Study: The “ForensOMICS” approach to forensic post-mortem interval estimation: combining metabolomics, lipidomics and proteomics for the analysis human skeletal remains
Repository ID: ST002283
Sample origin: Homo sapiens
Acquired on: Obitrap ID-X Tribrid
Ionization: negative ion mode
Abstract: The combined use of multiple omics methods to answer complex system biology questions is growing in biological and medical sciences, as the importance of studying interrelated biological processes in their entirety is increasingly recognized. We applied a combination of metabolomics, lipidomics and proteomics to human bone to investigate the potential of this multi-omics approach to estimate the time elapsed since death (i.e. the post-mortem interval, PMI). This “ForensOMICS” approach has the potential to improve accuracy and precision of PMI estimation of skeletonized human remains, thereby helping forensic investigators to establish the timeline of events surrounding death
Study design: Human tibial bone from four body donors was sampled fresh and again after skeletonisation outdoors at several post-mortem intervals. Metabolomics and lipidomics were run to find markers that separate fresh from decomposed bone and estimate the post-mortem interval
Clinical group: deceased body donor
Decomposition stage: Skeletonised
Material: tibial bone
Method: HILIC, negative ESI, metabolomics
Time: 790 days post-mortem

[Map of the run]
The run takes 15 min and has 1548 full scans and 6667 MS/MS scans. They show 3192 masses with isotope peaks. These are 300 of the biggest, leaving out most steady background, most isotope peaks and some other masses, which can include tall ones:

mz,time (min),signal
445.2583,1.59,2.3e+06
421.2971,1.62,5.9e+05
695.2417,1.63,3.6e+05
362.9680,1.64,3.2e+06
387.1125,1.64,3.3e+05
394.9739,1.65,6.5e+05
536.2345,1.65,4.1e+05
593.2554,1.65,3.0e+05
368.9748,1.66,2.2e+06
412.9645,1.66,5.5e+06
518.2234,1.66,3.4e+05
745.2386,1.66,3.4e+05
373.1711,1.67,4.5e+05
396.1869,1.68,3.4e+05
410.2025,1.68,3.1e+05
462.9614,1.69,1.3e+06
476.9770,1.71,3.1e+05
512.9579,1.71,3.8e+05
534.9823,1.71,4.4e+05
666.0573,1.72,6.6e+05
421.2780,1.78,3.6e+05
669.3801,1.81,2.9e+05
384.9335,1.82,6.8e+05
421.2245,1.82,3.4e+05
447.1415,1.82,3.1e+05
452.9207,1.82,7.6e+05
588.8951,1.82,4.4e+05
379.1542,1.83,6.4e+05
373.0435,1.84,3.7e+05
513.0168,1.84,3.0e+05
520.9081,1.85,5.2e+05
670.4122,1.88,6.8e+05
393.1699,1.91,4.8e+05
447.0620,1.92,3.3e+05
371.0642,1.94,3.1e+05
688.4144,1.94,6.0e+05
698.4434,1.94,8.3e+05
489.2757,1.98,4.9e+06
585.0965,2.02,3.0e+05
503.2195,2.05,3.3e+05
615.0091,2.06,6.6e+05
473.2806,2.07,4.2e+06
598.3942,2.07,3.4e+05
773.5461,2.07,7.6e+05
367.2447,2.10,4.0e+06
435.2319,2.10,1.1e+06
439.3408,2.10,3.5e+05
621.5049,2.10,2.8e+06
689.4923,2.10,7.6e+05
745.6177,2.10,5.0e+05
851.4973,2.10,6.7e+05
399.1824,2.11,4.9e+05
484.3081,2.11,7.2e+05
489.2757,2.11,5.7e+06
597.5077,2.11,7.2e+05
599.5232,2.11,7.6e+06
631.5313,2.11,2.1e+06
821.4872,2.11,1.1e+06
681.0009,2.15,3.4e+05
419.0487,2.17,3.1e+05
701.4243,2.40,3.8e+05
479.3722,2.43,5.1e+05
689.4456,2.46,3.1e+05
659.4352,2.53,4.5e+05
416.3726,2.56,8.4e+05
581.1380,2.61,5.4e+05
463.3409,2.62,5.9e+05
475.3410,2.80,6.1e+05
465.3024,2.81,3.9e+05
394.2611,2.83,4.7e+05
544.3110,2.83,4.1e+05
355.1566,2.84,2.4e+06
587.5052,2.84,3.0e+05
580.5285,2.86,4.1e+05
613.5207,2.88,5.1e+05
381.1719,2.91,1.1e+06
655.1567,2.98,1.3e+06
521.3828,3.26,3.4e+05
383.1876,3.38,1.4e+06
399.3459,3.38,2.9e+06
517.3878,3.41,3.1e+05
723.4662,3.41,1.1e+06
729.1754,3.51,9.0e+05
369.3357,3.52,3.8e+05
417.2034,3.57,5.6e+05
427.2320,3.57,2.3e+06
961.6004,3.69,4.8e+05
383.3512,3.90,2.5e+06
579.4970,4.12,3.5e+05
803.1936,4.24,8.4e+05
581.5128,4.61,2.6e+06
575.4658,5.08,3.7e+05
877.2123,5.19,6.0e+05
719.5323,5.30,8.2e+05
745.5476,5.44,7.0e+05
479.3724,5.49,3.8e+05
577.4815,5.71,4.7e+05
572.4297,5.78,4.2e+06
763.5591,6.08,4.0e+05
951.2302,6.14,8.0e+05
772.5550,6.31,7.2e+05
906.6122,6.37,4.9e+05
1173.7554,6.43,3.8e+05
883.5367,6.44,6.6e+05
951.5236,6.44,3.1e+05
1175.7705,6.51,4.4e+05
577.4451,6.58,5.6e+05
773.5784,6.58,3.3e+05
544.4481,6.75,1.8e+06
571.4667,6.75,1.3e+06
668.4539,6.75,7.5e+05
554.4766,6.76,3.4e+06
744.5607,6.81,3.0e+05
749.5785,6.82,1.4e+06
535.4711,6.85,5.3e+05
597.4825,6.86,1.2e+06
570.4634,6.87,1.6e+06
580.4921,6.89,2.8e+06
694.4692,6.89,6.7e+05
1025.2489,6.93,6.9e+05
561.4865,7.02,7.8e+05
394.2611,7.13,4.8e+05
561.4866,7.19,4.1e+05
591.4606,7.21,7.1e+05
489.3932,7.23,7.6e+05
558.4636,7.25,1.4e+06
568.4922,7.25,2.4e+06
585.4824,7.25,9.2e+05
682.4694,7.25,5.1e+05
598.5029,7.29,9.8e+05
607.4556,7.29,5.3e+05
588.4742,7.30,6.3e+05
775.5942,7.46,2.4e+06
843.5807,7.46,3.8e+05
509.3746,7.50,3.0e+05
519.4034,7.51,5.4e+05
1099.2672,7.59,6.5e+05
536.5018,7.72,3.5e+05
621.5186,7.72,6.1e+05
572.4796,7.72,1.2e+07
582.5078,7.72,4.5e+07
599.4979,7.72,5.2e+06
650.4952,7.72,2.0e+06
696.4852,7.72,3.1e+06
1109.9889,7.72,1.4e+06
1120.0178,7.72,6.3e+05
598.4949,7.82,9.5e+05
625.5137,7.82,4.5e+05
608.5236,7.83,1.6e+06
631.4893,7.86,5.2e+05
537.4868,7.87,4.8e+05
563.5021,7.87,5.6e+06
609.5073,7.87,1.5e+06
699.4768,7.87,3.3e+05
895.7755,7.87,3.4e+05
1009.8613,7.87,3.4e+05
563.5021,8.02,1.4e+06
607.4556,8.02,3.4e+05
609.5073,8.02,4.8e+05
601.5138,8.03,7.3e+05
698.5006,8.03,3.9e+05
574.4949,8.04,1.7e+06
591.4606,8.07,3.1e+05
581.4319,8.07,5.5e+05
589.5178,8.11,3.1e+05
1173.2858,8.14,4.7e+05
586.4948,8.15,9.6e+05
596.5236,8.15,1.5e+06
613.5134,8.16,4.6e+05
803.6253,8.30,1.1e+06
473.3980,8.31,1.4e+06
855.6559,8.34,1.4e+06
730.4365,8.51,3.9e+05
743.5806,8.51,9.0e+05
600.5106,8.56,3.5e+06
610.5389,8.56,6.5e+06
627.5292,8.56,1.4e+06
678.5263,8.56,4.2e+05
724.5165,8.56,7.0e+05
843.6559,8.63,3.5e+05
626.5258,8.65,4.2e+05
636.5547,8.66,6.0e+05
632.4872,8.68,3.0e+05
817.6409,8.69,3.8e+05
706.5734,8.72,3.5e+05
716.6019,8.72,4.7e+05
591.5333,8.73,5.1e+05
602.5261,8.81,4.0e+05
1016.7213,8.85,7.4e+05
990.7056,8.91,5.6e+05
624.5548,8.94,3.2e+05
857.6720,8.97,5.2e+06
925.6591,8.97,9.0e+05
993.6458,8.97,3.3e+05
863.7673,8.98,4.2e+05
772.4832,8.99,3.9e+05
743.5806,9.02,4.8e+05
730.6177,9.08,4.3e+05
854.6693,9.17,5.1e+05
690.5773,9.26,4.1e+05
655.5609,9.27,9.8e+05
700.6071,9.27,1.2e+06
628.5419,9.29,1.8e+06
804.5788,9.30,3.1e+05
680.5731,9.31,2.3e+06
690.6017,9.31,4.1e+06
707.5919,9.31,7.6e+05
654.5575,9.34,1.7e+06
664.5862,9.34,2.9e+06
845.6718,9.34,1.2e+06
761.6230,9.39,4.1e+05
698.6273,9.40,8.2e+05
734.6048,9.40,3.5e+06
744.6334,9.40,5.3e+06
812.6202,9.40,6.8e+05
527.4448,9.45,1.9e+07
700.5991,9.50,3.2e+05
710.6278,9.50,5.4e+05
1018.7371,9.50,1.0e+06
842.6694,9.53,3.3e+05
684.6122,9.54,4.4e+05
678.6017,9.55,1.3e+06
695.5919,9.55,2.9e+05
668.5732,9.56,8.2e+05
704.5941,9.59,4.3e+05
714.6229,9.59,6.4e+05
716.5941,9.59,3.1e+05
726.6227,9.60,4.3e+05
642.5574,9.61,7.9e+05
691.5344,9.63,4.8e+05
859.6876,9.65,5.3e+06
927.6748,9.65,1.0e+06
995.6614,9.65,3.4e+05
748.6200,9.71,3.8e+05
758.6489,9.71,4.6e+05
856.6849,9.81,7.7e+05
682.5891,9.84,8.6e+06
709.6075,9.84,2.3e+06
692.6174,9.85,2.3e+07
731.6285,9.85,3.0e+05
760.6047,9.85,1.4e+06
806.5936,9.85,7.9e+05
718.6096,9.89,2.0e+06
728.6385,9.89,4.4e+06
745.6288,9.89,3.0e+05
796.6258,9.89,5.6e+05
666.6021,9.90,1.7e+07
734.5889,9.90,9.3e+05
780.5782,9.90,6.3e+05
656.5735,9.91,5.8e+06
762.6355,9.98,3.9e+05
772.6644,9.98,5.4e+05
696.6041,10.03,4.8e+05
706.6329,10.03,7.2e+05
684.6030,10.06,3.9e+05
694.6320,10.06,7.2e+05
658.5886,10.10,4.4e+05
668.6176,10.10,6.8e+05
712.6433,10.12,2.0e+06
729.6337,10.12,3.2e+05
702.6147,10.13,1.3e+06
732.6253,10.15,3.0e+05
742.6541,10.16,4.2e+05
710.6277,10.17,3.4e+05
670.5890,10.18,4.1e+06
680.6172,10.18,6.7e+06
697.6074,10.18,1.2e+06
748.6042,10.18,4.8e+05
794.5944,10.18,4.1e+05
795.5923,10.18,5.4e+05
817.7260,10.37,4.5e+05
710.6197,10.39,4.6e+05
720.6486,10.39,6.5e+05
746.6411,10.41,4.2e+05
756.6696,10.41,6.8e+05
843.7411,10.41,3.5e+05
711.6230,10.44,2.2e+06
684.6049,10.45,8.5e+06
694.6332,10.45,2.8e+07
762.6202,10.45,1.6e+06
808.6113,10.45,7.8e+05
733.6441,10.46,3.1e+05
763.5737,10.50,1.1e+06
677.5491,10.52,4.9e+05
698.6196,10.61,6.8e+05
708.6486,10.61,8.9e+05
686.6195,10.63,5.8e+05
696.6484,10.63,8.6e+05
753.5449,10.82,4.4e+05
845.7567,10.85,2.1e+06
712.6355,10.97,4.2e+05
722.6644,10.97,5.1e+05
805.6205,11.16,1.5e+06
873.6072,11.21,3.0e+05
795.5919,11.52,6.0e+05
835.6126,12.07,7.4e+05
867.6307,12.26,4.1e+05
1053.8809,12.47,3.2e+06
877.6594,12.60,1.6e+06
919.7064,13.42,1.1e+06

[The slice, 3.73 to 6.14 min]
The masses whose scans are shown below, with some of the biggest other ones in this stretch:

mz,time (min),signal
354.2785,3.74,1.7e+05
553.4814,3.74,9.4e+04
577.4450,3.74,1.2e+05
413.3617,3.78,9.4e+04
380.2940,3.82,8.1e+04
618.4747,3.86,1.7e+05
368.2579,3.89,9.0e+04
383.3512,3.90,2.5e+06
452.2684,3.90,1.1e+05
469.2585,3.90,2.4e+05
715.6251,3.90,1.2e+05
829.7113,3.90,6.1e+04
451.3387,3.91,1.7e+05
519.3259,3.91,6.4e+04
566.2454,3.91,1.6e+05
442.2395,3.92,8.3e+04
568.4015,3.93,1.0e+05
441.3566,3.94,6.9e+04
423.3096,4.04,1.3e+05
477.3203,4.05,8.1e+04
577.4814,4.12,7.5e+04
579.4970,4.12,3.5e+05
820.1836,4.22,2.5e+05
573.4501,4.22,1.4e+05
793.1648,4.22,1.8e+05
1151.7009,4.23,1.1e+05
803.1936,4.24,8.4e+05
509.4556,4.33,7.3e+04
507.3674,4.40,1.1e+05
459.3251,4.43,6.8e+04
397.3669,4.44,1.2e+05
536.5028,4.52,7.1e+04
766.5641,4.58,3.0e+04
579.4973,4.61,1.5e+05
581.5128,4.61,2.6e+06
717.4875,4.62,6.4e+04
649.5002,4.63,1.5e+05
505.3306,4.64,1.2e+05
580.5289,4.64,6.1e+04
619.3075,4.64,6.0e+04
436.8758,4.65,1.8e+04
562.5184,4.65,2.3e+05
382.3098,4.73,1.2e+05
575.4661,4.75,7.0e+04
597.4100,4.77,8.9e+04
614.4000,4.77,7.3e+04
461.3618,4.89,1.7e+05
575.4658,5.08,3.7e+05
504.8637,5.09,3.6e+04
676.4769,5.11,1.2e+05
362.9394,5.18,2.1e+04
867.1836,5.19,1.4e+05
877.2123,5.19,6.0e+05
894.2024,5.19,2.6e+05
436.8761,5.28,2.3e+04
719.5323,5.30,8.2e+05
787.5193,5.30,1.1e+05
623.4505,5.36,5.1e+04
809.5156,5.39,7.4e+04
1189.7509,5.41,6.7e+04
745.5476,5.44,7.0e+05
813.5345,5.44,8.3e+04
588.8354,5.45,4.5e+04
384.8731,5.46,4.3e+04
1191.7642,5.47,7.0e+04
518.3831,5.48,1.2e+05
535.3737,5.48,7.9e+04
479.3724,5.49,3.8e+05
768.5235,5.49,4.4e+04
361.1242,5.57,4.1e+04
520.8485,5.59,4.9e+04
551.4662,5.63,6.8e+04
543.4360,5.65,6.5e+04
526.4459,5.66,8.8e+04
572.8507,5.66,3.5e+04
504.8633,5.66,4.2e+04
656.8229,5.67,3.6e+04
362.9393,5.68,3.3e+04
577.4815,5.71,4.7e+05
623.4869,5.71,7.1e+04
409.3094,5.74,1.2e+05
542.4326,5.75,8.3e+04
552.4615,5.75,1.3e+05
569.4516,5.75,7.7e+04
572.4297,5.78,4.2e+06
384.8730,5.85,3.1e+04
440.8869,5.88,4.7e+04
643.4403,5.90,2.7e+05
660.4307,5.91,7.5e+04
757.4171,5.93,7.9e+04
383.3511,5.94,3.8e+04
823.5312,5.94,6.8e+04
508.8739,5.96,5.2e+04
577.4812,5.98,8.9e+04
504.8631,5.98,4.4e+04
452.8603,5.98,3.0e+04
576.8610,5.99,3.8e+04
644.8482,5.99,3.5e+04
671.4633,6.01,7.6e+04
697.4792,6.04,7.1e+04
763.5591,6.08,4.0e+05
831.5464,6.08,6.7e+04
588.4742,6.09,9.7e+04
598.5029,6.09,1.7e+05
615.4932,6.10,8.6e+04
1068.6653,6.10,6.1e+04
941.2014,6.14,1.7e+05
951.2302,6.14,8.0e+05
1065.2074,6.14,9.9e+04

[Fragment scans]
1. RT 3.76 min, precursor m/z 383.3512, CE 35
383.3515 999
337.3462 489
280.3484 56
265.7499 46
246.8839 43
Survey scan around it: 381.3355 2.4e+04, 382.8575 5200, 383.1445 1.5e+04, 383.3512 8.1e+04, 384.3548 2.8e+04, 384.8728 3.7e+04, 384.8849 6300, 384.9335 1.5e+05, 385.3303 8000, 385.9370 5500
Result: The ion is C24H47O3-. Estimated probability 0.90. Likely class: Fatty Acyls.
Peaks: 337.3462 C23H45O- | 383.3515 C24H47O3- precursor

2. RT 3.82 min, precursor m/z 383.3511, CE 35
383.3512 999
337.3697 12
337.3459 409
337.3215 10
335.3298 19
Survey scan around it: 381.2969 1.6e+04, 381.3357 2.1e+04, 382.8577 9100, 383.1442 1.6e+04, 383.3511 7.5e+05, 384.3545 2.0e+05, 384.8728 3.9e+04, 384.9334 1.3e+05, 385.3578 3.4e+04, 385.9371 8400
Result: The ion is C24H47O3-. Estimated probability 1.00. Likely class: Fatty Acyls.
Peaks: 335.3298 C23H43O- | 337.3459 C23H45O- | 383.3512 C24H47O3- precursor

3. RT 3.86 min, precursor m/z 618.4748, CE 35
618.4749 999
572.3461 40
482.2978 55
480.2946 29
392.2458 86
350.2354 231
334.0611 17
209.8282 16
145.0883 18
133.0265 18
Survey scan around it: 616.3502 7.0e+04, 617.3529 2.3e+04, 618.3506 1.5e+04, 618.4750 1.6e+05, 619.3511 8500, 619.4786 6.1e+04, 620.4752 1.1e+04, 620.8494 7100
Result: The ion is C34H68NO6S-. Estimated probability 0.99. Likely class: Fatty Acyls.
Peaks: 350.2354 C17H36NO4S- | 392.2458 C19H38NO5S- | 618.4749 C34H68NO6S- precursor

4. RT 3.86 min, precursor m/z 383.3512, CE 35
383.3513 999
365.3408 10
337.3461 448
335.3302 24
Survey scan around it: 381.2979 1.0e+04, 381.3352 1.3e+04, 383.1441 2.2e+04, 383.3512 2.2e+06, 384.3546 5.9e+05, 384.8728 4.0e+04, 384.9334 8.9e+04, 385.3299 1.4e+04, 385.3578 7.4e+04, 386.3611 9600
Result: The ion is C24H47O3-. Estimated probability 1.00. Likely class: Fatty Acyls.
Peaks: 335.3302 C23H43O- | 337.3461 C23H45O- | 383.3513 C24H47O3- precursor

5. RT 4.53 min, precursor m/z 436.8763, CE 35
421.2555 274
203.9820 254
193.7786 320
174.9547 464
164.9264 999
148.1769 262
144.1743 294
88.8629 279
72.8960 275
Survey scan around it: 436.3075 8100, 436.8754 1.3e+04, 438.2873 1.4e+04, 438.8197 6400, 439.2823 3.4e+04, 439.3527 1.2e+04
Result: Likely inorganic or metal-containing ion. Estimated probability 0.65.

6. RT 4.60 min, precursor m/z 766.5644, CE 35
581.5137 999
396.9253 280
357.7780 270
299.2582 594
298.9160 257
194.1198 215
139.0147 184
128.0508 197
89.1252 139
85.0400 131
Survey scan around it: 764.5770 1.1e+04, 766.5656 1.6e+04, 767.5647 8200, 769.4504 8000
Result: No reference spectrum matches. No confident formula.

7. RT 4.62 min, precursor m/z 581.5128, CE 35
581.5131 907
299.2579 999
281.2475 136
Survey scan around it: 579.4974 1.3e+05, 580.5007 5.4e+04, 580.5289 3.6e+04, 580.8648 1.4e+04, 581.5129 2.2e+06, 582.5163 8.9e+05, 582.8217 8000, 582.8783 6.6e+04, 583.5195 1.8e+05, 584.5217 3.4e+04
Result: C36H69O5-; most likely C36H70O5 as [M-H]-. No structure assigned. Estimated probability 0.97.
Peaks: 281.2475 C18H33O2- | 299.2579 C18H35O3- | 581.5131 C36H69O5- precursor
Ranked candidates for C36H70O5 [M-H]-: 12-(12-hydroxyoctadecanoyloxy)octadecanoic acid, CCCCCCC(O)CCCCCCCCCCC(=O)OC(CCCCCC)CCCCCCCCCCC(=O)O, p=0.07 | 12-(7-hydroxyoctadecanoyloxy)octadecanoic acid, CCCCCCCCCCCC(O)CCCCCC(=O)OC(CCCCCC)CCCCCCCCCCC(=O)O, p=0.04 | something else, p=0.89

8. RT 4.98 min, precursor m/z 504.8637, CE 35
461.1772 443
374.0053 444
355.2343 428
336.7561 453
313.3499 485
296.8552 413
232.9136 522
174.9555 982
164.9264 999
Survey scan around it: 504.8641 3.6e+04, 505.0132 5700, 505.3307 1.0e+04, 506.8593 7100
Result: Likely inorganic or metal-containing ion. Estimated probability 0.65.

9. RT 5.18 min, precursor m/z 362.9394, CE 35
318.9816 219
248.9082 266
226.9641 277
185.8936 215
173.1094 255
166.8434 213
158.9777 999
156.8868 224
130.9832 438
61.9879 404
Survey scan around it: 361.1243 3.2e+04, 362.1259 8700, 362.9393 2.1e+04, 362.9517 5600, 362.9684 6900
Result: Likely inorganic or metal-containing ion. Estimated probability 0.65.

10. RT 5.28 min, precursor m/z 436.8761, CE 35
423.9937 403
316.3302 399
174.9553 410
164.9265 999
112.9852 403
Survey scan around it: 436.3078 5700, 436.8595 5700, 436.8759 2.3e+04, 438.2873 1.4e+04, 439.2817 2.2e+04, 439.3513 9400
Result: Likely inorganic or metal-containing ion. Estimated probability 0.65.

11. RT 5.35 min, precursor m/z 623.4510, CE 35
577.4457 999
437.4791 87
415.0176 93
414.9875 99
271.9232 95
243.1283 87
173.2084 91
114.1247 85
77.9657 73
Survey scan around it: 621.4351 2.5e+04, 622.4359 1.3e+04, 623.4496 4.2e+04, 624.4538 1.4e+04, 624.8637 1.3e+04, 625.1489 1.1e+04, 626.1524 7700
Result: Ion formula probably C36H63O8-. Estimated probability 0.65.
Peaks: 577.4457 C35H61O6-

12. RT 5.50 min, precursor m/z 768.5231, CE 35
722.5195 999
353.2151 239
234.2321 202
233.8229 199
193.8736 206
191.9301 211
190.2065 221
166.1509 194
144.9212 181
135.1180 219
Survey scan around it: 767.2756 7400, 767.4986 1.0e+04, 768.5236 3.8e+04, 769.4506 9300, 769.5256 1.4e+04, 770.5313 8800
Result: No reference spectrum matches. No confident formula. Neutral losses: CH2O2 to 722.5195.

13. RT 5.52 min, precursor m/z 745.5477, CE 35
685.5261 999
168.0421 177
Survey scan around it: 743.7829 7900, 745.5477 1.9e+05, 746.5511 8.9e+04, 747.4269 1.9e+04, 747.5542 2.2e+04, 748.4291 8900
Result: Likely the lipid PE-Cer 36:2;O2 (C38H75N2O6P, [M+CH3COO]-). Estimated probability 0.72.
Peaks: 168.0421 C4H11NO4P- | 685.5261 C38H74N2O6P-

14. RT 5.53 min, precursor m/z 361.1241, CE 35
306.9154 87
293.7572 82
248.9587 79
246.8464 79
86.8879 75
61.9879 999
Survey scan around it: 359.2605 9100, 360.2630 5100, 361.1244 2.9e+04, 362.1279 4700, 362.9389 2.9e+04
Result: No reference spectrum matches. Candidate ion formulas, none certain: C14H21N2O9- 0.19.

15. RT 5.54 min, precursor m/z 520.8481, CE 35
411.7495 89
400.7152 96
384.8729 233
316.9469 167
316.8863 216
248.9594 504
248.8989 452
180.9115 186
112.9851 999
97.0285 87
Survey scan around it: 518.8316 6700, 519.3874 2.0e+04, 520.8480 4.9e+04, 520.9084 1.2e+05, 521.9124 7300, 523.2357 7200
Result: Likely inorganic or metal-containing ion. Estimated probability 0.80. The spectrum may be mixed.

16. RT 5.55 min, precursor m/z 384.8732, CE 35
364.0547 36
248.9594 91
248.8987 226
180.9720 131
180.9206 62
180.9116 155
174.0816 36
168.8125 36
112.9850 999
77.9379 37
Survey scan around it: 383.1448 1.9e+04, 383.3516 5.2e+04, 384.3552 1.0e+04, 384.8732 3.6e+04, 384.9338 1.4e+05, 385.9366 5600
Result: Likely inorganic or metal-containing ion. Estimated probability 0.80. The spectrum may be mixed.

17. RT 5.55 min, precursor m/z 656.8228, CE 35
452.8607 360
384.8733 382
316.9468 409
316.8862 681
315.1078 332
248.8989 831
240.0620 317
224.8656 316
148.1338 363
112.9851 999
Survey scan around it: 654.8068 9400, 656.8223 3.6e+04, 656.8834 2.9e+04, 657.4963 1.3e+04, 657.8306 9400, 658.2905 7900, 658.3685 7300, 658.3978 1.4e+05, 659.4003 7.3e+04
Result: Likely inorganic or metal-containing ion. Estimated probability 0.80.

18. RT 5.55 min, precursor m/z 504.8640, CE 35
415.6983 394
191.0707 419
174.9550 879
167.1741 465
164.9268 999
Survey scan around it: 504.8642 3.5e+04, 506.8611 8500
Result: Likely inorganic or metal-containing ion. Estimated probability 0.65.

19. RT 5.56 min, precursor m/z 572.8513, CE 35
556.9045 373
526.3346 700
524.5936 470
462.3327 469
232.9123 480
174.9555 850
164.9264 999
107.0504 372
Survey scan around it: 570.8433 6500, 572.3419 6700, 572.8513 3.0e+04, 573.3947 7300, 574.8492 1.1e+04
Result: Likely inorganic or metal-containing ion. Estimated probability 0.65.

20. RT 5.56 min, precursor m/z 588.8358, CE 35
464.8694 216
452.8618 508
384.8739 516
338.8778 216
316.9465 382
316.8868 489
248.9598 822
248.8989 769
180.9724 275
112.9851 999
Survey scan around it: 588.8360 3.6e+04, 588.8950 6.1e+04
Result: Likely inorganic or metal-containing ion. Estimated probability 0.80. The spectrum may be mixed.

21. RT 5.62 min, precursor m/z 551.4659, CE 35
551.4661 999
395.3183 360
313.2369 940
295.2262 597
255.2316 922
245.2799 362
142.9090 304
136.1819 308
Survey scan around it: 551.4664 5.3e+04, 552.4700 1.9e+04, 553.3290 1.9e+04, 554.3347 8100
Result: The ion is C34H63O5-. Estimated probability 0.93.
Peaks: 255.2316 C16H31O2- | 295.2262 C18H31O3- | 313.2369 C18H33O4- | 395.3183 C24H43O4- | 551.4661 C34H63O5- precursor

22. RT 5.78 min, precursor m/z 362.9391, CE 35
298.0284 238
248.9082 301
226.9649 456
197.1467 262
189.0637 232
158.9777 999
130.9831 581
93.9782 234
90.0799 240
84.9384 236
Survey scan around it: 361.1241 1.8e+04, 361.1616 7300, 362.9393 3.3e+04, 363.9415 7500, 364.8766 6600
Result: Likely inorganic or metal-containing ion. Estimated probability 0.65.

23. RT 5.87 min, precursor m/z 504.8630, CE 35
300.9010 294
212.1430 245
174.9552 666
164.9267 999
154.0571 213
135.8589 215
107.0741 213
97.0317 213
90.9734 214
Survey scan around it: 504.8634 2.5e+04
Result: Likely inorganic or metal-containing ion. Estimated probability 0.65.

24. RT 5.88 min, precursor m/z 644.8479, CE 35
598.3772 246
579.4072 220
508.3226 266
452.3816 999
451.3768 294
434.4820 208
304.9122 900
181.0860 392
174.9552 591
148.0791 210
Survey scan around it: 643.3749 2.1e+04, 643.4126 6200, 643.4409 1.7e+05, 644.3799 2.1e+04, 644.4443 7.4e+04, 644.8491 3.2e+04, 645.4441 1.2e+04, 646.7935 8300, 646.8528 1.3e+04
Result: Likely inorganic or metal-containing ion. This scan alone may not settle the call. Estimated probability 0.78. The spectrum may be mixed.

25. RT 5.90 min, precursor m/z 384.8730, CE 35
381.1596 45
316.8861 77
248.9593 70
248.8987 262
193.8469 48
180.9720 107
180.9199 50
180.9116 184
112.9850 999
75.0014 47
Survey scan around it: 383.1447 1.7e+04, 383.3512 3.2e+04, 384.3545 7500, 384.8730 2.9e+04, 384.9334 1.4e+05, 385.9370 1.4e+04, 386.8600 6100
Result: Likely inorganic or metal-containing ion. Estimated probability 0.80. The spectrum may be mixed.

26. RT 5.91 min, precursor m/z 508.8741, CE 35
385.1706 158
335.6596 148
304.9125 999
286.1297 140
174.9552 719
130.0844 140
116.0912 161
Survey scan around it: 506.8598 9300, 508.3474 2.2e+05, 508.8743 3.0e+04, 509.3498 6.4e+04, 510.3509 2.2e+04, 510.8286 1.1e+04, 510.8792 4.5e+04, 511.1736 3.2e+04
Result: Likely inorganic or metal-containing ion. This scan alone may not settle the call. Estimated probability 0.78. The spectrum may be mixed.

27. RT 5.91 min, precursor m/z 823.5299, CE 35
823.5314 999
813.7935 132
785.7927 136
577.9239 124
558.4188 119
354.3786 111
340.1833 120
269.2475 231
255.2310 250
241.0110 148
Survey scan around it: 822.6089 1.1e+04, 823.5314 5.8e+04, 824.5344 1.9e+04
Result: The fragments point to phosphatidylinositol: PI 16:0_17:0, C42H81O13P, [M-H]-.
Peaks: 255.2310 C16H31O2- | 269.2475 C17H33O2- | 823.5314 C42H80O13P- precursor

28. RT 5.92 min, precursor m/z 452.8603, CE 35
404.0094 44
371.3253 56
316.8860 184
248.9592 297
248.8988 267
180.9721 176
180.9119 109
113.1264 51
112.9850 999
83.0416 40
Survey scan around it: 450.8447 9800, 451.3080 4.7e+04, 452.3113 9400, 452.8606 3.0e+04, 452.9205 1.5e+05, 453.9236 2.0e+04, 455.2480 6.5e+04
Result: Likely inorganic or metal-containing ion. Estimated probability 0.80. The spectrum may be mixed.

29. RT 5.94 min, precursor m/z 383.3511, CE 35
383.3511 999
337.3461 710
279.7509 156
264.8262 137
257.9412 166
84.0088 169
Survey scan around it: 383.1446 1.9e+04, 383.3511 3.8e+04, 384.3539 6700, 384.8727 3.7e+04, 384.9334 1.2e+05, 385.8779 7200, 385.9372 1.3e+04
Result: Ion formula probably C24H47O3-. Estimated probability 0.85.
Peaks: 337.3461 C23H45O- | 383.3511 C24H47O3- precursor

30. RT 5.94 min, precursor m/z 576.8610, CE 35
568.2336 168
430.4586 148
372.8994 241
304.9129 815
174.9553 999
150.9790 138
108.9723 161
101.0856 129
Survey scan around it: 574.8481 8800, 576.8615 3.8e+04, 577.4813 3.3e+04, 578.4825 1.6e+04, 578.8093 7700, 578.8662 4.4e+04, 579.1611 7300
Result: Likely inorganic or metal-containing ion. Estimated probability 0.80.

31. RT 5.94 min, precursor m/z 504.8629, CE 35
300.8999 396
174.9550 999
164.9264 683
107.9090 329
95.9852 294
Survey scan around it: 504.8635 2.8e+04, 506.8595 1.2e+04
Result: Likely inorganic or metal-containing ion. Estimated probability 0.65.

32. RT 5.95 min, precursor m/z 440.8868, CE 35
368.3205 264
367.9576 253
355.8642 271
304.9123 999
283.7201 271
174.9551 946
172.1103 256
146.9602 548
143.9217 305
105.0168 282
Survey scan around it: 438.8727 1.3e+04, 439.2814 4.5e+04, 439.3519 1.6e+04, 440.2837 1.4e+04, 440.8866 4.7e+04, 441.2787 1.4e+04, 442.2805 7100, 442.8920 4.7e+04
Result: Likely inorganic or metal-containing ion. Estimated probability 0.65.

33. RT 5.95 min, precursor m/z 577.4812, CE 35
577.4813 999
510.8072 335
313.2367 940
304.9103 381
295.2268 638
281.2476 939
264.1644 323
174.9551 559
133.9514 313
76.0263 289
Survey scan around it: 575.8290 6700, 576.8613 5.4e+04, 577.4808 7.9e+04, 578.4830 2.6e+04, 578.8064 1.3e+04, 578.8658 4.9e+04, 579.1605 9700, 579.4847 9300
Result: Ion formula probably C36H65O5-. This scan alone may not settle the call.

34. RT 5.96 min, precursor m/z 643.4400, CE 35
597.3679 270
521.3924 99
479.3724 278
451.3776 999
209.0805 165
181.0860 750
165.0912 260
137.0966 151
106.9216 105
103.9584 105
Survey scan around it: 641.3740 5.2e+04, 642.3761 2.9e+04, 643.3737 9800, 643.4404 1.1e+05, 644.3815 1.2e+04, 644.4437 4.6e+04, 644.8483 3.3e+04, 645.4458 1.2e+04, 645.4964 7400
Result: Ion formula probably C35H63O10-. Estimated probability 0.61.
Peaks: 137.0966 C9H13O- | 165.0912 C10H13O2- | 181.0860 C10H13O3- | 209.0805 C11H13O4- | 451.3776 C28H51O4- | 479.3724 C29H51O5-

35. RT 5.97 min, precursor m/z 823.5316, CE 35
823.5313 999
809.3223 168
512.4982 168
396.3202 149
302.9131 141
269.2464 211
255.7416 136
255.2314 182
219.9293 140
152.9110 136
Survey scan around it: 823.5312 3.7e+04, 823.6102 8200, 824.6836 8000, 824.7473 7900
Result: Ion formula probably C42H80O13P-. This scan alone may not settle the call.

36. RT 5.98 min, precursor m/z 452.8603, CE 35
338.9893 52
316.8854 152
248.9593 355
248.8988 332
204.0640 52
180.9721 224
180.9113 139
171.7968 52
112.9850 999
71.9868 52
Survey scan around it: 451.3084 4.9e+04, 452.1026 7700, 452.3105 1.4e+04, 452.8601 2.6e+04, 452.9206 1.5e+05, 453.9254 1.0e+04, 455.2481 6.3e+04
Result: Likely inorganic or metal-containing ion. Estimated probability 0.80. The spectrum may be mixed.

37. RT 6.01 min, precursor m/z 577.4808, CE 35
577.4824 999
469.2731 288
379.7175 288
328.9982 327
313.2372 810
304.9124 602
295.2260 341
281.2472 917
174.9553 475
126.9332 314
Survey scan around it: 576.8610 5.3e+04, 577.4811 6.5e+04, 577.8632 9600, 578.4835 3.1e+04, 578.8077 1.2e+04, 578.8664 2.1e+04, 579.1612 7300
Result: The ion is C36H65O5-. This scan alone may not settle the call. Much of the strong signal is not assigned to this ion.

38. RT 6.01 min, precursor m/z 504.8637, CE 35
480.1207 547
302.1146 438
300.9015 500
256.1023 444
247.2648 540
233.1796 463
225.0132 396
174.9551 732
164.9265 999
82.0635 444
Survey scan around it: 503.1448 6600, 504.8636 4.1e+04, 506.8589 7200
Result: Likely inorganic or metal-containing ion. This scan alone may not settle the call. Estimated probability 0.78.

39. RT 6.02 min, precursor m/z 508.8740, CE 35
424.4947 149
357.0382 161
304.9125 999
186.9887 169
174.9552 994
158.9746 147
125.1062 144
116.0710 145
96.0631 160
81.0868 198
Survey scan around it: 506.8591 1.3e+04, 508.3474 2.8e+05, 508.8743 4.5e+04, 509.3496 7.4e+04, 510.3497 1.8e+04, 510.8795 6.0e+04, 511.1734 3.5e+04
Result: Likely inorganic or metal-containing ion. This scan alone may not settle the call. Estimated probability 0.78. The spectrum may be mixed.

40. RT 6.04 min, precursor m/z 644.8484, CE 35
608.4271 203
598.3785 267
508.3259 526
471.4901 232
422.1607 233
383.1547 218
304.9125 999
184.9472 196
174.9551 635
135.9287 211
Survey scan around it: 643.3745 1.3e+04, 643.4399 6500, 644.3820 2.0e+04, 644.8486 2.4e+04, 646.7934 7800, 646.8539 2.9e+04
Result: Likely inorganic or metal-containing ion. This scan alone may not settle the call. Estimated probability 0.78.

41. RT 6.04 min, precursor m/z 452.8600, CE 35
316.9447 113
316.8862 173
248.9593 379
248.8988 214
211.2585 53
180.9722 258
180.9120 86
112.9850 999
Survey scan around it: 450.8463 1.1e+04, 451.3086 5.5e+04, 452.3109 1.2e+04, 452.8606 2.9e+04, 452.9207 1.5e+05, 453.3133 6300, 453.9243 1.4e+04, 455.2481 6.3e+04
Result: Likely inorganic or metal-containing ion. Estimated probability 0.80. The spectrum may be mixed.

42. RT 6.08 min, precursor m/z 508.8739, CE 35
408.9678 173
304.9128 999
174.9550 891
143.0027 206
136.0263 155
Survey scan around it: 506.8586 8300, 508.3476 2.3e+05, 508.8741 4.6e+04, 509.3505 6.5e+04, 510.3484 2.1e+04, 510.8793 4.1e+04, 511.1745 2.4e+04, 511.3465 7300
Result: Likely inorganic or metal-containing ion. Estimated probability 0.65. The spectrum may be mixed.

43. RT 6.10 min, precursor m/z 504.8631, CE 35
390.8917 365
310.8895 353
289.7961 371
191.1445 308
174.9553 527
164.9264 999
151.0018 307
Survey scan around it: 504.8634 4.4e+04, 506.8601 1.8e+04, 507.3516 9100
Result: Likely inorganic or metal-containing ion. Estimated probability 0.65.

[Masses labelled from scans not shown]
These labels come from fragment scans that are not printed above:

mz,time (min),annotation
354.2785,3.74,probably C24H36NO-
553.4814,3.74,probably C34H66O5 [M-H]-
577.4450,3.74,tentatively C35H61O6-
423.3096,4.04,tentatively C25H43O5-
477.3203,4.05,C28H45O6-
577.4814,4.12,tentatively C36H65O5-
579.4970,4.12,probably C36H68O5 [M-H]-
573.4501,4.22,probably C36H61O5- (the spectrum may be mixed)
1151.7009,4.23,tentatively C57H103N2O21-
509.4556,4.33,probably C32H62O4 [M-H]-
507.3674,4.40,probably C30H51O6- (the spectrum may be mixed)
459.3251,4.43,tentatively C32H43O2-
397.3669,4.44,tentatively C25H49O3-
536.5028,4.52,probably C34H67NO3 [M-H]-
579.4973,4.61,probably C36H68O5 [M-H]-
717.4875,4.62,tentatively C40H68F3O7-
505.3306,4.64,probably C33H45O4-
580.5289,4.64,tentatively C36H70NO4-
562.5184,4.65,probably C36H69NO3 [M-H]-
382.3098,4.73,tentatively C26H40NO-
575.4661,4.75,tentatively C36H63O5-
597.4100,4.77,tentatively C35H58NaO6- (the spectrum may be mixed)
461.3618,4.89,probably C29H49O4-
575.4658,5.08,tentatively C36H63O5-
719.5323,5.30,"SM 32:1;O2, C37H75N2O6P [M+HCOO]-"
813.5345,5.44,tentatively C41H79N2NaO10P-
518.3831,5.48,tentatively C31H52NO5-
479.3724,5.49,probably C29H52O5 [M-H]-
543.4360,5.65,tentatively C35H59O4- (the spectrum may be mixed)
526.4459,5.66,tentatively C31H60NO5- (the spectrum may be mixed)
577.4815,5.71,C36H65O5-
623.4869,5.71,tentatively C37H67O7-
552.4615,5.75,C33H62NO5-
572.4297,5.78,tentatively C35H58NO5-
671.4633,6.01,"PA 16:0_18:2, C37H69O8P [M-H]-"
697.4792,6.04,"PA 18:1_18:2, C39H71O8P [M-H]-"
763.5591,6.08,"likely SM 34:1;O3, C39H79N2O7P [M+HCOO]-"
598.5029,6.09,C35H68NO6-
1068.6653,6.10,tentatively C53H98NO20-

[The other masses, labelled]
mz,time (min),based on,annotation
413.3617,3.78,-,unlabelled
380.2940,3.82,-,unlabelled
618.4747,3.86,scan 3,C34H68NO6S-
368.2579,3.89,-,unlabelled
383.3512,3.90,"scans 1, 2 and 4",C24H47O3-
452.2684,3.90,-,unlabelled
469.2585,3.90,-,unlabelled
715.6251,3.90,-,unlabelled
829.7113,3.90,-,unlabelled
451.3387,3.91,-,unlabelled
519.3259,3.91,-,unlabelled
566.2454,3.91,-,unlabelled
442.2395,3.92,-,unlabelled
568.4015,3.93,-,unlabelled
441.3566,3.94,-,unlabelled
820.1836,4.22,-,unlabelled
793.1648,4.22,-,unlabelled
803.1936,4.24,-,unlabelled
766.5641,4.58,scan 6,unlabelled
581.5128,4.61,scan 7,probably C36H70O5 [M-H]-
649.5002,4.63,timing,probably [M-H+HCOONa]- of the molecule that gives 581.5128 (C36H70O5)
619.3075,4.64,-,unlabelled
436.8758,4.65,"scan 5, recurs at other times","probably an inorganic or metal-containing ion (perhaps background, or a peak's tail)"
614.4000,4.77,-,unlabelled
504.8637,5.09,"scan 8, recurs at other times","probably an inorganic or metal-containing ion (perhaps background, or a peak's tail)"
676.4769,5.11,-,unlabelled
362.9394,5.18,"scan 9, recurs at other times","probably an inorganic or metal-containing ion (perhaps background, or a peak's tail)"
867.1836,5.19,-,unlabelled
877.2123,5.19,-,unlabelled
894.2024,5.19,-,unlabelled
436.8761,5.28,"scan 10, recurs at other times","probably an inorganic or metal-containing ion (perhaps background, or a peak's tail)"
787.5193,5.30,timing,probably [M+HCOO+HCOONa]- of the molecule that gives 719.5323 (SM 32:1;O2)
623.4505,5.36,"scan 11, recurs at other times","tentatively C36H63O8- (perhaps background, or a peak's tail)"
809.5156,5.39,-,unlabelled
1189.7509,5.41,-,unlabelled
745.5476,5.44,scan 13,"likely PE-Cer 36:2;O2, C38H75N2O6P [M+CH3COO]-"
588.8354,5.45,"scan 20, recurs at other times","probably an inorganic or metal-containing ion (perhaps background, or a peak's tail)"
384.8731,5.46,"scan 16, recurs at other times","probably an inorganic or metal-containing ion (perhaps background, or a peak's tail)"
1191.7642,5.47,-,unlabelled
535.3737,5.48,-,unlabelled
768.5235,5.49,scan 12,unlabelled
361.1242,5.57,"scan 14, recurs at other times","unlabelled (perhaps background, or a peak's tail)"
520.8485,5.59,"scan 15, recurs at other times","probably an inorganic or metal-containing ion (perhaps background, or a peak's tail)"
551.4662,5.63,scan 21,C34H63O5-
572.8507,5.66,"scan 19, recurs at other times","probably an inorganic or metal-containing ion (perhaps background, or a peak's tail)"
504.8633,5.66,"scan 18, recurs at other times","probably an inorganic or metal-containing ion (perhaps background, or a peak's tail)"
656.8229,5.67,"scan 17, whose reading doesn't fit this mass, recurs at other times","unlabelled (perhaps background, or a peak's tail)"
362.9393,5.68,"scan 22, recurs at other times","probably an inorganic or metal-containing ion (perhaps background, or a peak's tail)"
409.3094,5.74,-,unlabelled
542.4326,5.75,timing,probably [M+Cl]- of the molecule that gives 552.4615 (C32H61NO3)
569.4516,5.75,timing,probably [M+NO3]- of the molecule that gives 552.4615 (C32H61NO3)
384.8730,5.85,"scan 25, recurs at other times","probably an inorganic or metal-containing ion (perhaps background, or a peak's tail)"
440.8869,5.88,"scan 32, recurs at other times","probably an inorganic or metal-containing ion (perhaps background, or a peak's tail)"
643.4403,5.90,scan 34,tentatively C35H63O10-
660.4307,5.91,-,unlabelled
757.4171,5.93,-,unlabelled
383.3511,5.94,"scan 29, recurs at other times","tentatively C24H47O3- (perhaps background, or a peak's tail)"
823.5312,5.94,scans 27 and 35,"PI 16:0_17:0, C42H81O13P [M-H]-"
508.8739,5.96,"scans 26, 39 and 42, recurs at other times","probably an inorganic or metal-containing ion (perhaps background, or a peak's tail)"
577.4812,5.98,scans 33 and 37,tentatively C36H65O5-
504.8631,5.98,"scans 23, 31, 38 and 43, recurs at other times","probably an inorganic or metal-containing ion (perhaps background, or a peak's tail)"
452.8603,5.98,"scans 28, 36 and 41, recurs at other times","probably an inorganic or metal-containing ion (perhaps background, or a peak's tail)"
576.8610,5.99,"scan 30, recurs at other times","probably an inorganic or metal-containing ion (perhaps background, or a peak's tail)"
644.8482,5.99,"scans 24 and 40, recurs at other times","probably an inorganic or metal-containing ion (perhaps background, or a peak's tail)"
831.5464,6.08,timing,probably [M+HCOO+HCOONa]- of the molecule that gives 763.5591 (likely SM 34:1;O3)
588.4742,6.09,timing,probably [M+Cl]- of the molecule that gives 598.5029 (C34H67NO4)
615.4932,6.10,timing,probably [M+NO3]- of the molecule that gives 598.5029 (C34H67NO4)
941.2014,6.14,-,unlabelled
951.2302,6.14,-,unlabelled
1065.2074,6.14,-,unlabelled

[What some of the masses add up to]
- At 4.61 min, 2 masses probably come from one molecule, C36H70O5: 581.5128 [M-H]- and 649.5002 [M-H+HCOONa]-.
- At 5.30 min, 2 masses probably come from one molecule, SM 32:1;O2 (C37H75N2O6P): 719.5323 [M+HCOO]- and 787.5193 [M+HCOO+HCOONa]-.
- At 5.75 min, 3 masses probably come from one molecule, C32H61NO3: 552.4615 [M+HCOO]-, 542.4326 [M+Cl]- and 569.4516 [M+NO3]-.
- At 6.08 min, 2 masses probably come from one molecule, likely SM 34:1;O3 (C39H79N2O7P): 763.5591 [M+HCOO]- and 831.5464 [M+HCOO+HCOONa]-.
- At 6.09 min, 3 masses probably come from one molecule, C34H67NO4: 598.5029 [M+HCOO]-, 588.4742 [M+Cl]- and 615.4932 [M+NO3]-.